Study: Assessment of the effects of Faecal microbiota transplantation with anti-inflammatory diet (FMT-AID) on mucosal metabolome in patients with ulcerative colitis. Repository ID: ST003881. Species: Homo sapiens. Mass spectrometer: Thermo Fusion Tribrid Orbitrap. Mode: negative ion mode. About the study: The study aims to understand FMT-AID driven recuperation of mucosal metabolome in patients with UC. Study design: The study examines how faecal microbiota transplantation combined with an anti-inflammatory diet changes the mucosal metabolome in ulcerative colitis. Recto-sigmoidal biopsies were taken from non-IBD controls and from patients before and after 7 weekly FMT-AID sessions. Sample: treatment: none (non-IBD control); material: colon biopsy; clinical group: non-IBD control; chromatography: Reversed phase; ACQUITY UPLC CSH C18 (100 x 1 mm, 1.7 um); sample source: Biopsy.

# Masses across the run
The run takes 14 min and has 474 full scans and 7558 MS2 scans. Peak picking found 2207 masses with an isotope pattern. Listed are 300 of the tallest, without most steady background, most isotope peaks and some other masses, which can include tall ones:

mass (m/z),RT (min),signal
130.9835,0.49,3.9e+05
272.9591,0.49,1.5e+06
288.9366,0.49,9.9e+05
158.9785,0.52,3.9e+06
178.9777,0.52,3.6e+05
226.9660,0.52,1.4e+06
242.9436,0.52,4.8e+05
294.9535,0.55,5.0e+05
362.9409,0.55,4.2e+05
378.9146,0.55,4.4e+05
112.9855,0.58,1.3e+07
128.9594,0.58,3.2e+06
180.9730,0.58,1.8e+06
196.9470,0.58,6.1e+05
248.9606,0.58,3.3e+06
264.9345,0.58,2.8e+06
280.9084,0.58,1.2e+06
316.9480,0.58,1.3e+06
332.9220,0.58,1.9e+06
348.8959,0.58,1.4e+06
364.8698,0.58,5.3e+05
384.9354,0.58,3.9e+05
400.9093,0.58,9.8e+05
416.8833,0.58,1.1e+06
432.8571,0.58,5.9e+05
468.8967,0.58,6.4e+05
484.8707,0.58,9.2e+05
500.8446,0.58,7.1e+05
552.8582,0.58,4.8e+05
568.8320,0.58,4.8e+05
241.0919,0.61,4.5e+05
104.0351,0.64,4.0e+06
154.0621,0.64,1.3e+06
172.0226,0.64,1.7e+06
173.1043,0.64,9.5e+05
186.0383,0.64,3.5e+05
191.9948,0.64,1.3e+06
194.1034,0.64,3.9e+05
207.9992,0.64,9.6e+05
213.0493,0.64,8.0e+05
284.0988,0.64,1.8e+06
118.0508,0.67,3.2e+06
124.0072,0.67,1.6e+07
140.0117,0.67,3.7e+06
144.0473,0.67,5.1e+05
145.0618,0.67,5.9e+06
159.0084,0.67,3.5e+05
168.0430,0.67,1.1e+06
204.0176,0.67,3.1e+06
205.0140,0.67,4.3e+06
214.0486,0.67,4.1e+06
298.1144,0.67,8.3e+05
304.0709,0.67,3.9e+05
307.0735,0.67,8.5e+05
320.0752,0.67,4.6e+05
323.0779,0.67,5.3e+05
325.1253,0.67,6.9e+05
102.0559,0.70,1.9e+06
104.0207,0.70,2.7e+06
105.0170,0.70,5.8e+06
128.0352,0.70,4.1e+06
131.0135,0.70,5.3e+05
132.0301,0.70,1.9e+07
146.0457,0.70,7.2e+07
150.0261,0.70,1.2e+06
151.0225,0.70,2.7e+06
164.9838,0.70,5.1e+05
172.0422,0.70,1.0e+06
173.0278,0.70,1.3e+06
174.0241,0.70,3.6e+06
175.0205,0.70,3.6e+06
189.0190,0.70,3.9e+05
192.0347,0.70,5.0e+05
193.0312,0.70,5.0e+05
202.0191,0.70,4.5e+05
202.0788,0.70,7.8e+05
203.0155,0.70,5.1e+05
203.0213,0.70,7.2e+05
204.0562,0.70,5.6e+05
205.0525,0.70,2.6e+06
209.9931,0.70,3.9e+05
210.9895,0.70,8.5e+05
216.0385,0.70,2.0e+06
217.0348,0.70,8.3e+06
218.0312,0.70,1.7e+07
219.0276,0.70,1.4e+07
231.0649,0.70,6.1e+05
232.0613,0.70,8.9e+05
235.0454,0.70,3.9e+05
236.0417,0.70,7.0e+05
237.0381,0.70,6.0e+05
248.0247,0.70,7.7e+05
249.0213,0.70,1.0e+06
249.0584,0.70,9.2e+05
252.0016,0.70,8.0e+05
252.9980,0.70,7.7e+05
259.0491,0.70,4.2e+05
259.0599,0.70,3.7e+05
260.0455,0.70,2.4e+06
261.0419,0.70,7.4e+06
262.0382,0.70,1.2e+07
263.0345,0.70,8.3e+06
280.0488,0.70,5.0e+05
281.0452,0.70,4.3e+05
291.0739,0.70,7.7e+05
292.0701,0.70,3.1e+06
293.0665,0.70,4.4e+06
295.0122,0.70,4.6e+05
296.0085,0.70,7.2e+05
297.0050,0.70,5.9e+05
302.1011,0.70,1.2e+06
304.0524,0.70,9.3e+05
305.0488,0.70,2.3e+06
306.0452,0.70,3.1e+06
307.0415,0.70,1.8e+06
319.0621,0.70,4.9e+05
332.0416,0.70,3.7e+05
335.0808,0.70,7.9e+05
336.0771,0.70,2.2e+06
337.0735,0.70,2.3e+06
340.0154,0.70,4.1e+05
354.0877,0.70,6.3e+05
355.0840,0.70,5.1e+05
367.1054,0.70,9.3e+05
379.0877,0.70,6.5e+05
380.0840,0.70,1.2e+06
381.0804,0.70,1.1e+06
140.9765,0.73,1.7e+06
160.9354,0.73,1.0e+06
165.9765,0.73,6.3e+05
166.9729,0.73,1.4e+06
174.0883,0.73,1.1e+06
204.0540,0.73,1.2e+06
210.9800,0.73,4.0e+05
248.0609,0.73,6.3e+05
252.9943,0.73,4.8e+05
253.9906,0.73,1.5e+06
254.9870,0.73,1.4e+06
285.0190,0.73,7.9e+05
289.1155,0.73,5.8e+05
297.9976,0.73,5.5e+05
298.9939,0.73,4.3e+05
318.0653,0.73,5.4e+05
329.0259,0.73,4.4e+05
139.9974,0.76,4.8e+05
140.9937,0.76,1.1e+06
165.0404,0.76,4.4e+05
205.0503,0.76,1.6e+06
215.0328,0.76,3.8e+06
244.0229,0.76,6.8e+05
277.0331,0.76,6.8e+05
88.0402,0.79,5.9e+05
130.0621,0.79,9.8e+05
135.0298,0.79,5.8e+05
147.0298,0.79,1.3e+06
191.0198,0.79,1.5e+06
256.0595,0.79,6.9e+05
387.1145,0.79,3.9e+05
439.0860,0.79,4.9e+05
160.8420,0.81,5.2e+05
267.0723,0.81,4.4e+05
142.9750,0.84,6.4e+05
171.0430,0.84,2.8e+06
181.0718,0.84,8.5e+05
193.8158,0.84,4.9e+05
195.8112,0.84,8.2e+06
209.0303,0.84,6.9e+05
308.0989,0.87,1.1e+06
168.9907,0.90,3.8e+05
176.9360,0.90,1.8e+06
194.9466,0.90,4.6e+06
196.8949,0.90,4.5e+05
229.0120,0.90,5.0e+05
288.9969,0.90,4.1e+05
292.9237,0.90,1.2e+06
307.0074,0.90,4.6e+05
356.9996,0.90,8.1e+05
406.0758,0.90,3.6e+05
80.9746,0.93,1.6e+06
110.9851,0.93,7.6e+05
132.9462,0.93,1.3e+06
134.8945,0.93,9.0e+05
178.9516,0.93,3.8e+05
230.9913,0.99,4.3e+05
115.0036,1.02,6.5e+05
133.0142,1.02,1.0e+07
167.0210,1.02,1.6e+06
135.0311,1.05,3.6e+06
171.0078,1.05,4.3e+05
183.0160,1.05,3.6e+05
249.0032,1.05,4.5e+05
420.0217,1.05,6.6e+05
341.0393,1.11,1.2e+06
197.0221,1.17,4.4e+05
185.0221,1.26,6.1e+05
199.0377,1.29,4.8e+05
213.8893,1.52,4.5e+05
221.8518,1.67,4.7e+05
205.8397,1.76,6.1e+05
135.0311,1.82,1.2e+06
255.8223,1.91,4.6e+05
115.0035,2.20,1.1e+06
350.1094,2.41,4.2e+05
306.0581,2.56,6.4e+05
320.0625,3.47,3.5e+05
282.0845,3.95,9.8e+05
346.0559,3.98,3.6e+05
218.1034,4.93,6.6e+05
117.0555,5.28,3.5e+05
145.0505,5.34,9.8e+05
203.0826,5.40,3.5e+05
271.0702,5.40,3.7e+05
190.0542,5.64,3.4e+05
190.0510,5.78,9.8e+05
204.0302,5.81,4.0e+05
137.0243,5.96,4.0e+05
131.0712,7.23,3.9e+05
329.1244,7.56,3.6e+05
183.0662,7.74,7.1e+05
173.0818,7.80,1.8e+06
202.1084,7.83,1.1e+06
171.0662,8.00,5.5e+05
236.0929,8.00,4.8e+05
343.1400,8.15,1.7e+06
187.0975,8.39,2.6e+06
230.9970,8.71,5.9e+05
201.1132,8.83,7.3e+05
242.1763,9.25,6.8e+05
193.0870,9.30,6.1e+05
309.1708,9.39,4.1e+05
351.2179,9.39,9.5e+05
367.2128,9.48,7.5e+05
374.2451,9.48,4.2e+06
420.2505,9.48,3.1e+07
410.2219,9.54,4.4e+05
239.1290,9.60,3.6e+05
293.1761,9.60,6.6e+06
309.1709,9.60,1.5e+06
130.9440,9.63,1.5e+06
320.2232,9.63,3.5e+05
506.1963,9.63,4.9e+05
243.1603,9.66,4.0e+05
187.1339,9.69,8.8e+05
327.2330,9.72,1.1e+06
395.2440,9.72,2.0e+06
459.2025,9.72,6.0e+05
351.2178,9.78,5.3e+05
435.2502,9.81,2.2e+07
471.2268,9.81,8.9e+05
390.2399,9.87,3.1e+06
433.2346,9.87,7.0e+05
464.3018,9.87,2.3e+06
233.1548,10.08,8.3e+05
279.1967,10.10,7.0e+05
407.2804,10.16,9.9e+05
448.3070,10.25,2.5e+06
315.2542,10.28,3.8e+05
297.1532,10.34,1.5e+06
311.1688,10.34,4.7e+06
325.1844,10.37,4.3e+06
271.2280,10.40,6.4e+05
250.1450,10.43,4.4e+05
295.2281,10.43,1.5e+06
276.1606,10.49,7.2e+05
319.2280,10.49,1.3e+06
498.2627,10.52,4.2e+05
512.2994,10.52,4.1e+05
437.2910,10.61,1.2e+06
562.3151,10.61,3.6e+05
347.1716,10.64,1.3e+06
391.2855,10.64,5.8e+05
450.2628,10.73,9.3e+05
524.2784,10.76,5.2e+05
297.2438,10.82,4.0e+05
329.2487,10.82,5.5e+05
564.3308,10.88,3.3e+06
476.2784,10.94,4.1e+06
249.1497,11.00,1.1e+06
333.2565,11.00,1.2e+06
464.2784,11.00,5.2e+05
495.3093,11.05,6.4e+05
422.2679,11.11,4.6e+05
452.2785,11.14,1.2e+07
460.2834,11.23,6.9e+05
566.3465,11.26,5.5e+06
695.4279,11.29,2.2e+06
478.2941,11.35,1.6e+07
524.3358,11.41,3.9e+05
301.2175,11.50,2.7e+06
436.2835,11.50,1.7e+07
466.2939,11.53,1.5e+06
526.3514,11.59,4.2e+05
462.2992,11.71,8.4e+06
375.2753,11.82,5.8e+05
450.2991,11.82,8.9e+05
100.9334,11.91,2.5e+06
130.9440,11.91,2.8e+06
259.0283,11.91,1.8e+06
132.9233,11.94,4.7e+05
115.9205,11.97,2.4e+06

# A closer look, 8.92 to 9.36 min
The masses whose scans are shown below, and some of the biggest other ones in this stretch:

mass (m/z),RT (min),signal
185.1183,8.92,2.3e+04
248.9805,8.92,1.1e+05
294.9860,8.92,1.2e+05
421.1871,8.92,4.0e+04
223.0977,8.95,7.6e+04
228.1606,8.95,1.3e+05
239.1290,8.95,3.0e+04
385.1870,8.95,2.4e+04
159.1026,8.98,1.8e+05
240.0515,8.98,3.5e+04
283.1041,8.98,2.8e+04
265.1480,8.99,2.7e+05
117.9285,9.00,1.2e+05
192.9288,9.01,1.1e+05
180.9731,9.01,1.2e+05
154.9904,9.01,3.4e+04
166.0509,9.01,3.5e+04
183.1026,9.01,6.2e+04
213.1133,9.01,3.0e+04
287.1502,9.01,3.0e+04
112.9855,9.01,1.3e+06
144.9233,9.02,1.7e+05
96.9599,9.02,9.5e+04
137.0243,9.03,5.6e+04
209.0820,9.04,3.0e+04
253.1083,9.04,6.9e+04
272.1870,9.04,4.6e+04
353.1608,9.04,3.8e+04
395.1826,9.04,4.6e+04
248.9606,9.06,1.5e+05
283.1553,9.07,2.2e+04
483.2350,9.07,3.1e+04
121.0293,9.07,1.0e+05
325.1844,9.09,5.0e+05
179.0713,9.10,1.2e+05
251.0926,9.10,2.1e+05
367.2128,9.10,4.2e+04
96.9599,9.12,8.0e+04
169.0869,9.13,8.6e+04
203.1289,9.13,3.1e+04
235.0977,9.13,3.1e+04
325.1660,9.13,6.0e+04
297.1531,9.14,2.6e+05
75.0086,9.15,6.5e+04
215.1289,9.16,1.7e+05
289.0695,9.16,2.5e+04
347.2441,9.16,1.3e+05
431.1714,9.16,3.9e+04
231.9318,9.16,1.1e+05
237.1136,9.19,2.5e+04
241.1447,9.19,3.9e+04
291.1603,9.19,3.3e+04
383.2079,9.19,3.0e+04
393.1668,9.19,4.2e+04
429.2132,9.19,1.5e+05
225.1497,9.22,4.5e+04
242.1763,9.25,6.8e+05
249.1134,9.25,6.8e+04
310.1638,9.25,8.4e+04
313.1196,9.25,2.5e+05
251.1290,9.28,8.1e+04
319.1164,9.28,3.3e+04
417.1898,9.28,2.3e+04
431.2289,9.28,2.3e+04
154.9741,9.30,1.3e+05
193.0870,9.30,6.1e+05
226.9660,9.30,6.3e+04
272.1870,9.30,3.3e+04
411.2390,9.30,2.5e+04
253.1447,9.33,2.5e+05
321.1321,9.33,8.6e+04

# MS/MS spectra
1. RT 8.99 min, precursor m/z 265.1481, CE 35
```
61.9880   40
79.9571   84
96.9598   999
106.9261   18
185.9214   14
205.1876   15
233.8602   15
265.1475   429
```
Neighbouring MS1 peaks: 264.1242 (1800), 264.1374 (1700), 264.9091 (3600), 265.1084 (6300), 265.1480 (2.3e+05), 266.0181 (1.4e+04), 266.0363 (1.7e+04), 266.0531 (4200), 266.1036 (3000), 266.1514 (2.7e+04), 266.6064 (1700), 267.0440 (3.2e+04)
Likely Dodecyl sulfate, CCCCCCCCCCCCOS(=O)(=O)O or a close isomer (C12H26O4S, [M-H]-). Estimated probability 0.73.
Assigned peaks: 96.9598 = HO4S-; 265.1475 = C12H25O4S- precursor

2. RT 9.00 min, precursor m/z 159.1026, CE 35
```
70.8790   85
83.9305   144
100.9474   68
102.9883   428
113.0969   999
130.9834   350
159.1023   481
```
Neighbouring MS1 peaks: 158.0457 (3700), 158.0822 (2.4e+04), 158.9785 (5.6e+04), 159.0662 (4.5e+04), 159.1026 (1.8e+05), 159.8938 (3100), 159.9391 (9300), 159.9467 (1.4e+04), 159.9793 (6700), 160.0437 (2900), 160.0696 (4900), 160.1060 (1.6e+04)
Best ion formula, uncertain: C8H15O3-. Estimated probability 0.80.
Assigned peaks: 113.0969 = C7H13O- (CH2O2 lost); 159.1023 = C8H15O3- precursor

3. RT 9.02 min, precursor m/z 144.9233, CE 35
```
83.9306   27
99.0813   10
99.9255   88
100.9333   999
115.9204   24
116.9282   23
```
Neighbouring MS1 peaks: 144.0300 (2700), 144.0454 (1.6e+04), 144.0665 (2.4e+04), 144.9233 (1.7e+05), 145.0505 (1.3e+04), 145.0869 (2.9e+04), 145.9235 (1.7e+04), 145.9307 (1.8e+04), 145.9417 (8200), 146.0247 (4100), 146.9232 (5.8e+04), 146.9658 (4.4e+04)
Likely inorganic or metal-containing ion. Estimated probability 0.80.

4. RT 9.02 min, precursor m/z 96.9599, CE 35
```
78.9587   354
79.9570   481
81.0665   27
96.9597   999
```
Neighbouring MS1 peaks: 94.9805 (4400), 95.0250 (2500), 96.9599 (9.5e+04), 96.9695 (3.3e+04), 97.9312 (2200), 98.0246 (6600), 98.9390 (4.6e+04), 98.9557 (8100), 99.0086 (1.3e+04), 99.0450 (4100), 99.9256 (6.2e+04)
Composition HO4S-; not identified further. May be an in-source fragment. Estimated probability 0.91.

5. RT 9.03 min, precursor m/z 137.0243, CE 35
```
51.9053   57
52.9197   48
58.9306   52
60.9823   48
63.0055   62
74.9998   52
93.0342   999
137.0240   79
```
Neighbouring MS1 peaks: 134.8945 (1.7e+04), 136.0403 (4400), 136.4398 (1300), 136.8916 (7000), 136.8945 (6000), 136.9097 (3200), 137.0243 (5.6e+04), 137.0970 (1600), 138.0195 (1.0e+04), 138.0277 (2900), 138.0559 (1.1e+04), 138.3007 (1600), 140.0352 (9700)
Best ion formula, uncertain: C7H5O3-. Estimated probability 0.66.
Assigned peaks: 93.0342 = C6H5O- (CO2 lost); 137.0240 = C7H5O3- precursor
Ranked candidates for C7H6O3 [M-H]-: 38% Salicylic acid, O=C(O)c1ccccc1O; 62% none of these

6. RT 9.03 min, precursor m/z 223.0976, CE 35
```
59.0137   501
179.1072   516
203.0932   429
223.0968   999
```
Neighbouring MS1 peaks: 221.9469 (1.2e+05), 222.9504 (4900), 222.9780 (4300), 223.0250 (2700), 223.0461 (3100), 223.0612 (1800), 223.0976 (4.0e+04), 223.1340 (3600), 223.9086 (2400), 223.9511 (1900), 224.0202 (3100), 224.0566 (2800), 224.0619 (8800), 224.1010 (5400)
Likely formula C12H16O4 ([M-H]-, ion C12H15O4-). Estimated probability 0.88.
Assigned peaks: 59.0137 = C2H3O2-; 179.1072 = C11H15O2- (CO2 lost); 223.0968 = C12H15O4- precursor
Ranked candidates for C12H16O4 [M-H]-: 5% CC(=CC1CCC2CC(=O)OC1C2)C(=O)O; 3% C=C(CC1CCC2CC(=O)OC1C2)C(=O)O; 3% CC12CCCC(C(=O)O)C1(O)C=CC(=O)C2 (in silico); 89% none of these

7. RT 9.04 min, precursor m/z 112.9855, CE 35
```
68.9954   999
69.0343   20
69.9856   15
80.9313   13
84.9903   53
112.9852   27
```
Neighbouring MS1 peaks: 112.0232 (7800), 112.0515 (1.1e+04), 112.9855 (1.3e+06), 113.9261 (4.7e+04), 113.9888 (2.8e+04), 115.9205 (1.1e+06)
[M-H]- of C2HF3O2, probably Trifluoroacetic acid, O=C(O)C(F)(F)F. Estimated probability 0.81.
Assigned peaks: 68.9954 = CF3- (CO2 lost); 84.9903 = CF3O- (CO lost); 112.9852 = C2F3O2- precursor
Ranked candidates for C2HF3O2 [M-H]-: 81% Trifluoroacetic acid, O=C(O)C(F)(F)F; 19% none of these

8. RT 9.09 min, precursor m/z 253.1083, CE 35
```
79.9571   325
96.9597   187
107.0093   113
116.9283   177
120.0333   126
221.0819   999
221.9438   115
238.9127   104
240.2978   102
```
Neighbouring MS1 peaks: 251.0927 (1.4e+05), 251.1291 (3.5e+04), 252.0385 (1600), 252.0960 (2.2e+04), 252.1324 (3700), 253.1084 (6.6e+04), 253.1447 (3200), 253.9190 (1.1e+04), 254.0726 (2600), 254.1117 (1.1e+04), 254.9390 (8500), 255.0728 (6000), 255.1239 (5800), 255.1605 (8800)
Best ion formula, uncertain: C13H17O5-. Much of the strong signal is not assigned to this ion.

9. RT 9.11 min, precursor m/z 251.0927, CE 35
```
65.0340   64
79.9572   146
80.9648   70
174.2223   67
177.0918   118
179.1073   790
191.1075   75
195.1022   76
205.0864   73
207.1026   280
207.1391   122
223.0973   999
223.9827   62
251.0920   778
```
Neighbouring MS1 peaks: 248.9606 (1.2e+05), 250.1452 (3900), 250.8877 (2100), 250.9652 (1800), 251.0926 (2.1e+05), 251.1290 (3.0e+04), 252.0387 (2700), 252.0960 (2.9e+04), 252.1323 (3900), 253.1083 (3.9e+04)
Composition C13H15O5-; not identified further. Estimated probability 0.99.
Assigned peaks: 177.0918 = C11H13O2- (C2H2O3 lost); 179.1073 = C11H15O2- (C2O3 lost); 195.1022 = C11H15O3- (C2O2 lost); 205.0864 = C12H13O3- (CH2O2 lost); 207.1026 = C12H15O3- (CO2 lost); 223.0973 = C12H15O4- (CO lost); 251.0920 = C13H15O5- precursor

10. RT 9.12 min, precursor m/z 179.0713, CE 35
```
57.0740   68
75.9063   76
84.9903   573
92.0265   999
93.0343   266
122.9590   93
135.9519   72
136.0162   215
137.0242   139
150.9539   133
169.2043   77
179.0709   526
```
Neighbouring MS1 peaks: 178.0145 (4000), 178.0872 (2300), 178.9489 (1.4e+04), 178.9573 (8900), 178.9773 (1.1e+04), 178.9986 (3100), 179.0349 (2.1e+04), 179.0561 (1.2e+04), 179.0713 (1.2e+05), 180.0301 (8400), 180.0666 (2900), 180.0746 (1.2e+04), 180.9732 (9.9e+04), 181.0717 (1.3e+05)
Likely formula C10H12O3 ([M-H]-, ion C10H11O3-). A better scan would help confirm this. Estimated probability 0.85.
Assigned peaks: 92.0265 = C6H4O-•; 93.0343 = C6H5O- (C4H6O2 lost); 136.0162 = C7H4O3-•; 137.0242 = C7H5O3- (C3H6 lost); 179.0709 = C10H11O3- precursor
Ranked candidates for C10H12O3 [M-H]-: 26% Isopropylparaben, CC(C)OC(=O)c1ccc(O)cc1; 7% Propylparaben, CCCOC(=O)c1ccc(O)cc1; 3% propyl 3-hydroxybenzoate, CCCOC(=O)c1cccc(O)c1; 64% none of these

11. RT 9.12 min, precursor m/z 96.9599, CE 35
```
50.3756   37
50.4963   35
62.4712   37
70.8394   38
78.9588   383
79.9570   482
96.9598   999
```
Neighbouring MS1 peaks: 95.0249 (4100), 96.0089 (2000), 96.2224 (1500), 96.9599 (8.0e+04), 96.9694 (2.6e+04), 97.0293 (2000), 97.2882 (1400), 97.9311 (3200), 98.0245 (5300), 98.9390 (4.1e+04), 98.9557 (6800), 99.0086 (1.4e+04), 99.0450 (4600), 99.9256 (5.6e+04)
Composition HO4S-; not identified further. May be an in-source fragment. Estimated probability 0.98.

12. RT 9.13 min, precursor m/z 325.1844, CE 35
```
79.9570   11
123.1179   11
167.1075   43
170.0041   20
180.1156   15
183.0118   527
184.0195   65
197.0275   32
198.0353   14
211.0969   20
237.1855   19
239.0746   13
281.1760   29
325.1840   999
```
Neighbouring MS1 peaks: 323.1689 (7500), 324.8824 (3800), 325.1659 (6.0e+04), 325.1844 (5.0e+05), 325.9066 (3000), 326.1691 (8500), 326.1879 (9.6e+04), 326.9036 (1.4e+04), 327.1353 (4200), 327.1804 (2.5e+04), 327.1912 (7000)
Likely formula C18H30O3S ([M-H]-, ion C18H29O3S-). Estimated probability 0.99.
Assigned peaks: 167.1075 = C10H15O2-; 183.0118 = C8H7O3S-; 184.0195 = C8H8O3S-•; 197.0275 = C9H9O3S-; 325.1840 = C18H29O3S- precursor
Ranked candidates for C18H30O3S [M-H]-: 24% 4-dodecan-2-ylbenzenesulfonic acid, CCCCCCCCCCC(C)c1ccc(S(=O)(=O)O)cc1; 23% 4-dodecan-3-ylbenzenesulfonic acid, CCCCCCCCCC(CC)c1ccc(S(=O)(=O)O)cc1; 5% Dodecylbenzenesulfonic acid, CCCCCCCCCCCCc1ccc(S(=O)(=O)O)cc1; 48% none of these

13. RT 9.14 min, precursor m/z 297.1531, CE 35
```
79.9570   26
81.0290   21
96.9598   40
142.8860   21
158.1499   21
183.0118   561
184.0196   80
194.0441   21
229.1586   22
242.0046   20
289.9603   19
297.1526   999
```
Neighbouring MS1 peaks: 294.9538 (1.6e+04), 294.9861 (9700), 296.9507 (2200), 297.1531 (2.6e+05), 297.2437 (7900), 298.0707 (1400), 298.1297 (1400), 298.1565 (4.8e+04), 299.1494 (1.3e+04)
Likely formula C16H26O3S ([M-H]-, ion C16H25O3S-). Estimated probability 0.97. Likely class: Benzene and substituted derivatives.
Assigned peaks: 183.0118 = C8H7O3S-; 184.0196 = C8H8O3S-•; 297.1526 = C16H25O3S- precursor
Ranked candidates for C16H26O3S [M-H]-: 18% 4-decan-3-ylbenzenesulfonic acid, CCCCCCCC(CC)c1ccc(S(=O)(=O)O)cc1; 7% 4-decan-2-ylbenzenesulfonic acid, CCCCCCCCC(C)c1ccc(S(=O)(=O)O)cc1; 5% 4-decylbenzenesulfonic acid, CCCCCCCCCCc1ccc(S(=O)(=O)O)cc1; 4% 4-decan-5-ylbenzenesulfonic acid, CCCCCC(CCCC)c1ccc(S(=O)(=O)O)cc1; 4% C10-LAS, CCCCCCC(CCC)c1ccc(S(=O)(=O)O)cc1; 62% none of these

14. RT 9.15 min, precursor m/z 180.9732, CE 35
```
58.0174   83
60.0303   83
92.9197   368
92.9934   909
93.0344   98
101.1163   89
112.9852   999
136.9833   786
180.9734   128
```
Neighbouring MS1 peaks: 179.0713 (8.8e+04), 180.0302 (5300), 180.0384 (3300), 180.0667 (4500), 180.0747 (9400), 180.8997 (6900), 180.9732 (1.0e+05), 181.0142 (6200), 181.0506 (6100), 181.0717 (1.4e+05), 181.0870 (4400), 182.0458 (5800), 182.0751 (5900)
[M-H+HCOONa]- of C2HF3O2, probably Trifluoroacetic acid, O=C(O)C(F)(F)F. This ion alone may not settle the call. Estimated probability 0.71. The spectrum may be mixed.
Assigned peaks: 112.9852 = C2F3O2- (CHNaO2 lost); 136.9833 = C2HF3NaO2- (CO2 lost); 180.9734 = C3HF3NaO4- precursor

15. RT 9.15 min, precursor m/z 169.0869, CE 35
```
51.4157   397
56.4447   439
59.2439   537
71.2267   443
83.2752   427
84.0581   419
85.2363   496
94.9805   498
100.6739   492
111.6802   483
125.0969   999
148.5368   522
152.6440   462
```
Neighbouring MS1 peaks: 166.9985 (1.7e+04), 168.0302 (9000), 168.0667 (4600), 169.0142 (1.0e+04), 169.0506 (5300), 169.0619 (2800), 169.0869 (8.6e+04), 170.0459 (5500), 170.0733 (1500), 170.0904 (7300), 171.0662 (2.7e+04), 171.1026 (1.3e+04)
Likely formula C9H14O3 ([M-H]-, ion C9H13O3-). Much of the strong signal is not assigned to this ion.

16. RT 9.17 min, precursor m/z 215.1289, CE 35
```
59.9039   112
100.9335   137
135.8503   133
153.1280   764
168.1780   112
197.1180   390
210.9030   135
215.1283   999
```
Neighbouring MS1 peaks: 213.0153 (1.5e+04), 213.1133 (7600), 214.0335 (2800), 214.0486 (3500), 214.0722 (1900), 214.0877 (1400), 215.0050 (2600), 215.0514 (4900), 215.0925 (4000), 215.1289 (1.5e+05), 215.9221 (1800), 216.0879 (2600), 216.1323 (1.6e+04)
Composition C11H19O4-; not identified further. A better scan would help confirm this. Estimated probability 0.90.
Assigned peaks: 153.1280 = C10H17O- (CH2O3 lost); 197.1180 = C11H17O3- (H2O lost); 215.1283 = C11H19O4- precursor

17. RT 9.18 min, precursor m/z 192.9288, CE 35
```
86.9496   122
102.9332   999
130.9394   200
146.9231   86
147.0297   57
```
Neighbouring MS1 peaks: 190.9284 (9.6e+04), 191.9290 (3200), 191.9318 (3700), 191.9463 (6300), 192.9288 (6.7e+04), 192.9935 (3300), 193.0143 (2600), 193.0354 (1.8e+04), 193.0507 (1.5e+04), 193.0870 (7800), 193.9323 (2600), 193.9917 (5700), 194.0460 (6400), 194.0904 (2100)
Likely inorganic or metal-containing ion. Estimated probability 0.80.

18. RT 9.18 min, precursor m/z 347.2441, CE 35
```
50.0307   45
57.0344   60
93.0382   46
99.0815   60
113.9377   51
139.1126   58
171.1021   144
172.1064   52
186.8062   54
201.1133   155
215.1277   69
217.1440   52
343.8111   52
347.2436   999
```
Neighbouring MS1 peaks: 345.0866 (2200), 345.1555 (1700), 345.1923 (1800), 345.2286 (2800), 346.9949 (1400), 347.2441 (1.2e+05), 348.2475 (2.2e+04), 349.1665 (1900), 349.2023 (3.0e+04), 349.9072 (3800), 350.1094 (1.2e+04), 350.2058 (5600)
[M-H]- of C18H36O6; a weak lead is 9,10,12,13-Tetrahydroxyoctadecanoic acid, CCCCCC(O)C(O)CC(O)C(O)CCCCCCCC(=O)O or something close to it. Estimated probability 0.54.
Assigned peaks: 57.0344 = C3H5O-; 99.0815 = C6H11O-; 139.1126 = C9H15O-; 171.1021 = C9H15O3-; 201.1133 = C10H17O4-; 215.1277 = C11H19O4-; 217.1440 = C11H21O4-; 347.2436 = C18H35O6- precursor

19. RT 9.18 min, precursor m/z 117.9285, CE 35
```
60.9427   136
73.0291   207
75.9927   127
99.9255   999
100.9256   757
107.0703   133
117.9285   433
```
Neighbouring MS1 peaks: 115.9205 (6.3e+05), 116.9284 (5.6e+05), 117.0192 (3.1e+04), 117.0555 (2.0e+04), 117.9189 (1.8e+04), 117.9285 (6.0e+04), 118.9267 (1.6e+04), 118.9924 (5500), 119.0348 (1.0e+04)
Likely inorganic or metal-containing ion. Estimated probability 0.80.

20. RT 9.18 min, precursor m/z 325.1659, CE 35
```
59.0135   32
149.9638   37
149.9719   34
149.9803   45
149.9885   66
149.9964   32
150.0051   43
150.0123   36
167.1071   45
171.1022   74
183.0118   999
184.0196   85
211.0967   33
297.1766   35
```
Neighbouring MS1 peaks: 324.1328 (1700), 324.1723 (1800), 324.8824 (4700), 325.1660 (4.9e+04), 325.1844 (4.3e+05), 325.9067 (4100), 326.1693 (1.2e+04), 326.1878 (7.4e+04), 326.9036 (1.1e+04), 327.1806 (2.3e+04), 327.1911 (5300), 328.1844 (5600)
Best ion formula, uncertain: C17H25O6-. The spectrum may be mixed.

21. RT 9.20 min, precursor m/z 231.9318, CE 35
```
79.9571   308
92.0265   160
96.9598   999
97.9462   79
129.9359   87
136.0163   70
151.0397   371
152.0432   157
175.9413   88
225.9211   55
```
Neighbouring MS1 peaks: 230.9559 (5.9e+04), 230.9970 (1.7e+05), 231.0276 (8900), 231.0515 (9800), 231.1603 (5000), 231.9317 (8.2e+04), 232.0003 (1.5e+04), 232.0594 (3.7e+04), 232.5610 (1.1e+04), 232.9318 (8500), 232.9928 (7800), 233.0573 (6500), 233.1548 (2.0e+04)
Likely inorganic or metal-containing ion. A better scan would help confirm this. Estimated probability 0.78.

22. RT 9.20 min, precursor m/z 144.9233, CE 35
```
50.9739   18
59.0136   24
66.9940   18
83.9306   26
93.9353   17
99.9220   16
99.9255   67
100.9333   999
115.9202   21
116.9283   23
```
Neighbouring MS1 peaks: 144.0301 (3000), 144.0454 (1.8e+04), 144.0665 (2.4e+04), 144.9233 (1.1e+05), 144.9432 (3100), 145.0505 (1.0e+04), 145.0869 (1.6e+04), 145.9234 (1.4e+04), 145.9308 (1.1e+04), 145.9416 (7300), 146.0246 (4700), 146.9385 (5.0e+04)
Likely inorganic or metal-containing ion. Estimated probability 0.80.

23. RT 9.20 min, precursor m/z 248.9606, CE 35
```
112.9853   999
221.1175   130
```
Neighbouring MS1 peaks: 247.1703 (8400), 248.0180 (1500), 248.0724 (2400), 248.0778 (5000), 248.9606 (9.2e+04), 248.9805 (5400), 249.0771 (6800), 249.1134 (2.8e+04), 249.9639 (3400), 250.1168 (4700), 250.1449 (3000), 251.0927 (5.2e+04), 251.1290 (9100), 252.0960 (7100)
Reads as salt cluster ion (C4H2O6F3Na2-). A better scan would help confirm this. Estimated probability 0.95.

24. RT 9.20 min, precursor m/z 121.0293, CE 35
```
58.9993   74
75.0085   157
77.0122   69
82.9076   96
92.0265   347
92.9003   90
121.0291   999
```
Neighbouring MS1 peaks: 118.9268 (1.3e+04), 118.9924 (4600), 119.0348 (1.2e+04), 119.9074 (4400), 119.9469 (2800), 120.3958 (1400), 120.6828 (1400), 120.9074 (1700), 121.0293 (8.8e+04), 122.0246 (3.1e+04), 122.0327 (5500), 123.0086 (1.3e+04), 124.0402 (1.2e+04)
Composition C7H5O2-; not identified further. A better scan would help confirm this.

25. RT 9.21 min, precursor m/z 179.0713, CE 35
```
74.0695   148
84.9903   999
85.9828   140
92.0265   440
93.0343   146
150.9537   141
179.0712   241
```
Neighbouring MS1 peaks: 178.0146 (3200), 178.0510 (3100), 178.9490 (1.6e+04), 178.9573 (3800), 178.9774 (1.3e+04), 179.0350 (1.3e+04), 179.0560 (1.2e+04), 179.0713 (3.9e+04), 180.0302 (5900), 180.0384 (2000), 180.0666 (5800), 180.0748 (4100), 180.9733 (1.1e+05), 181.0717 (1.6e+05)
Likely formula C10H12O3 ([M-H]-, ion C10H11O3-). Much of the strong signal is not assigned to this ion. The spectrum may be mixed.

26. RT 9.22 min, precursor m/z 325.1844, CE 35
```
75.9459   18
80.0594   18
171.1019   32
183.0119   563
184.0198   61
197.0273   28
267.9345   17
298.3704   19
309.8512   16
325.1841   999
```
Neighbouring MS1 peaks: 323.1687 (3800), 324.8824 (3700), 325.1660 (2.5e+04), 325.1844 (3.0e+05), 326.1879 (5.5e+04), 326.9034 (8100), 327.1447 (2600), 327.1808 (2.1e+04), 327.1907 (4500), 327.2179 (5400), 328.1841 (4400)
[M-H]- of C18H30O3S; a weak lead is 4-dodecan-6-ylbenzenesulfonic acid, CCCCCCC(CCCCC)c1ccc(S(=O)(=O)O)cc1 or something close to it. Estimated probability 0.51.
Assigned peaks: 171.1019 = C9H15O3-; 183.0119 = C8H7O3S-; 184.0198 = C8H8O3S-•; 197.0273 = C9H9O3S-; 325.1841 = C18H29O3S- precursor

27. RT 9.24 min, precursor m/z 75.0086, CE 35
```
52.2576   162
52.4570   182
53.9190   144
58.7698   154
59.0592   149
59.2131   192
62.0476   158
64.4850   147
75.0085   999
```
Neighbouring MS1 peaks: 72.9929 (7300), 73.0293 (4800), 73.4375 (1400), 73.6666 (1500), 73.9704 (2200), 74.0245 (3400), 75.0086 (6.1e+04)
Composition C2H3O3-; not identified further. May be an in-source fragment. Much of the strong signal is not assigned to this ion.

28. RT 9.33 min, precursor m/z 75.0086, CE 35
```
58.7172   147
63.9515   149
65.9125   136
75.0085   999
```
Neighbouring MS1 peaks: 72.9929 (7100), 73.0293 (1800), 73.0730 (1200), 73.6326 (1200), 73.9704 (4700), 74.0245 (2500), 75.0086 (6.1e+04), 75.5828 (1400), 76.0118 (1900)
Composition C2H3O3-; not identified further. May be an in-source fragment.

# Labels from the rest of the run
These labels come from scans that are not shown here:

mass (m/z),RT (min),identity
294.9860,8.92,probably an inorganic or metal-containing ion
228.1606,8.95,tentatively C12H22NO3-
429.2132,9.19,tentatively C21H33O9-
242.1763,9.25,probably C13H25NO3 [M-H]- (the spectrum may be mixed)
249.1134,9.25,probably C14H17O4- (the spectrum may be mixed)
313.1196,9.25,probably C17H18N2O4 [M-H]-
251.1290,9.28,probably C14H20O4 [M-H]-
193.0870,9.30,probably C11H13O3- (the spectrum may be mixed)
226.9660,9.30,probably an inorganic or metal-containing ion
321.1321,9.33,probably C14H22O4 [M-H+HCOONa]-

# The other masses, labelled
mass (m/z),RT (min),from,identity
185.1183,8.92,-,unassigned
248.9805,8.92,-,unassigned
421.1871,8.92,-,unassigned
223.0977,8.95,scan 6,probably C12H16O4 [M-H]-
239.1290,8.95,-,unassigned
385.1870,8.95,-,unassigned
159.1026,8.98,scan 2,tentatively C8H15O3-
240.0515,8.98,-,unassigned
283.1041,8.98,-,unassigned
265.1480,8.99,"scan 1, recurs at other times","likely Dodecyl sulfate or an isomer, C12H26O4S [M-H]-, usually a lab contaminant (perhaps background, or a peak's tail)"
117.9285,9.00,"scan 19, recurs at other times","probably an inorganic or metal-containing ion (perhaps background, or a peak's tail)"
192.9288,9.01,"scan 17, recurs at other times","probably an inorganic or metal-containing ion (perhaps background, or a peak's tail)"
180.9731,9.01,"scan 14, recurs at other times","likely Trifluoroacetic acid, C2HF3O2 [M-H+HCOONa]- (the spectrum may be mixed), usually a lab contaminant (perhaps background, or a peak's tail)"
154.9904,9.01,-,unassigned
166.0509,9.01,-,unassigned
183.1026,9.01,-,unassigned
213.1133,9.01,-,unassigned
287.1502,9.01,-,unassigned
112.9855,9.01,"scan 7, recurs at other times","likely Trifluoroacetic acid, C2HF3O2 [M-H]-, usually a lab contaminant (perhaps background, or a peak's tail)"
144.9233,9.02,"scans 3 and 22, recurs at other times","probably an inorganic or metal-containing ion (perhaps background, or a peak's tail)"
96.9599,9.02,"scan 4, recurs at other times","probably HO4S- (perhaps background, or a peak's tail)"
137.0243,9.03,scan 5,tentatively C7H5O3-
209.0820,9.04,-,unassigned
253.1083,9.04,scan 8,tentatively C13H17O5- (the spectrum may be mixed)
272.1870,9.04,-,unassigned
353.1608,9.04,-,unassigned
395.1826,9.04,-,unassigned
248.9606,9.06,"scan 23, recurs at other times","probably a salt cluster ion (perhaps background, or a peak's tail)"
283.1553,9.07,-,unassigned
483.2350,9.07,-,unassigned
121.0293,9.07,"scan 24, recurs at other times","probably C7H5O2- (perhaps background, or a peak's tail)"
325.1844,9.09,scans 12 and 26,"tentatively 4-dodecan-6-ylbenzenesulfonic acid or an isomer, C18H30O3S [M-H]-, usually a lab contaminant"
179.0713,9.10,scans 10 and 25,probably C10H12O3 [M-H]-
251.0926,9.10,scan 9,C13H15O5-
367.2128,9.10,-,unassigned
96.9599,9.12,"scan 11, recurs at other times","probably HO4S- (perhaps background, or a peak's tail)"
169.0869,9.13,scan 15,probably C9H14O3 [M-H]- (the spectrum may be mixed)
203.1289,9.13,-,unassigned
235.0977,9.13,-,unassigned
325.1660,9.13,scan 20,tentatively C17H25O6- (the spectrum may be mixed)
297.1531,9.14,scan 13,probably C16H26O3S [M-H]-
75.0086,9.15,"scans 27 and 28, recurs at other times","probably C2H3O3- (the spectrum may be mixed) (perhaps background, or a peak's tail)"
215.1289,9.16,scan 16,probably C11H19O4-
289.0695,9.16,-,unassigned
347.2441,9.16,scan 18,"tentatively 9,10,12,13-Tetrahydroxyoctadecanoic acid or an isomer, C18H36O6 [M-H]-"
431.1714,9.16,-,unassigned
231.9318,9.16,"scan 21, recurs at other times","probably an inorganic or metal-containing ion (perhaps background, or a peak's tail)"
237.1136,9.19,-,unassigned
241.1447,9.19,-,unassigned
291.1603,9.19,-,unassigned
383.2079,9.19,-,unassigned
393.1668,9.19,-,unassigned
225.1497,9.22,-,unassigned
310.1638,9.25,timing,probably [M-H+HCOONa]- of the molecule that gives 242.1763 (C13H25NO3)
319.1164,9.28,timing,probably [M-H+HCOONa]- of the molecule that gives 251.1290 (C14H20O4)
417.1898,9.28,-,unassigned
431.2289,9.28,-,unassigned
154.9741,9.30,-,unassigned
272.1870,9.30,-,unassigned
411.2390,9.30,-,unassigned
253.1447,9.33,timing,probably [M-H]- of the molecule that gives 321.1321 (C14H22O4)

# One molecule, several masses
- At 9.25 min, 2 masses probably come from one molecule, C13H25NO3: 242.1763 [M-H]- and 310.1638 [M-H+HCOONa]-.
- At 9.28 min, 2 masses probably come from one molecule, C14H20O4: 251.1290 [M-H]- and 319.1164 [M-H+HCOONa]-.
- At 9.33 min, 2 masses probably come from one molecule, C14H22O4: 321.1321 [M-H+HCOONa]- and 253.1447 [M-H]-.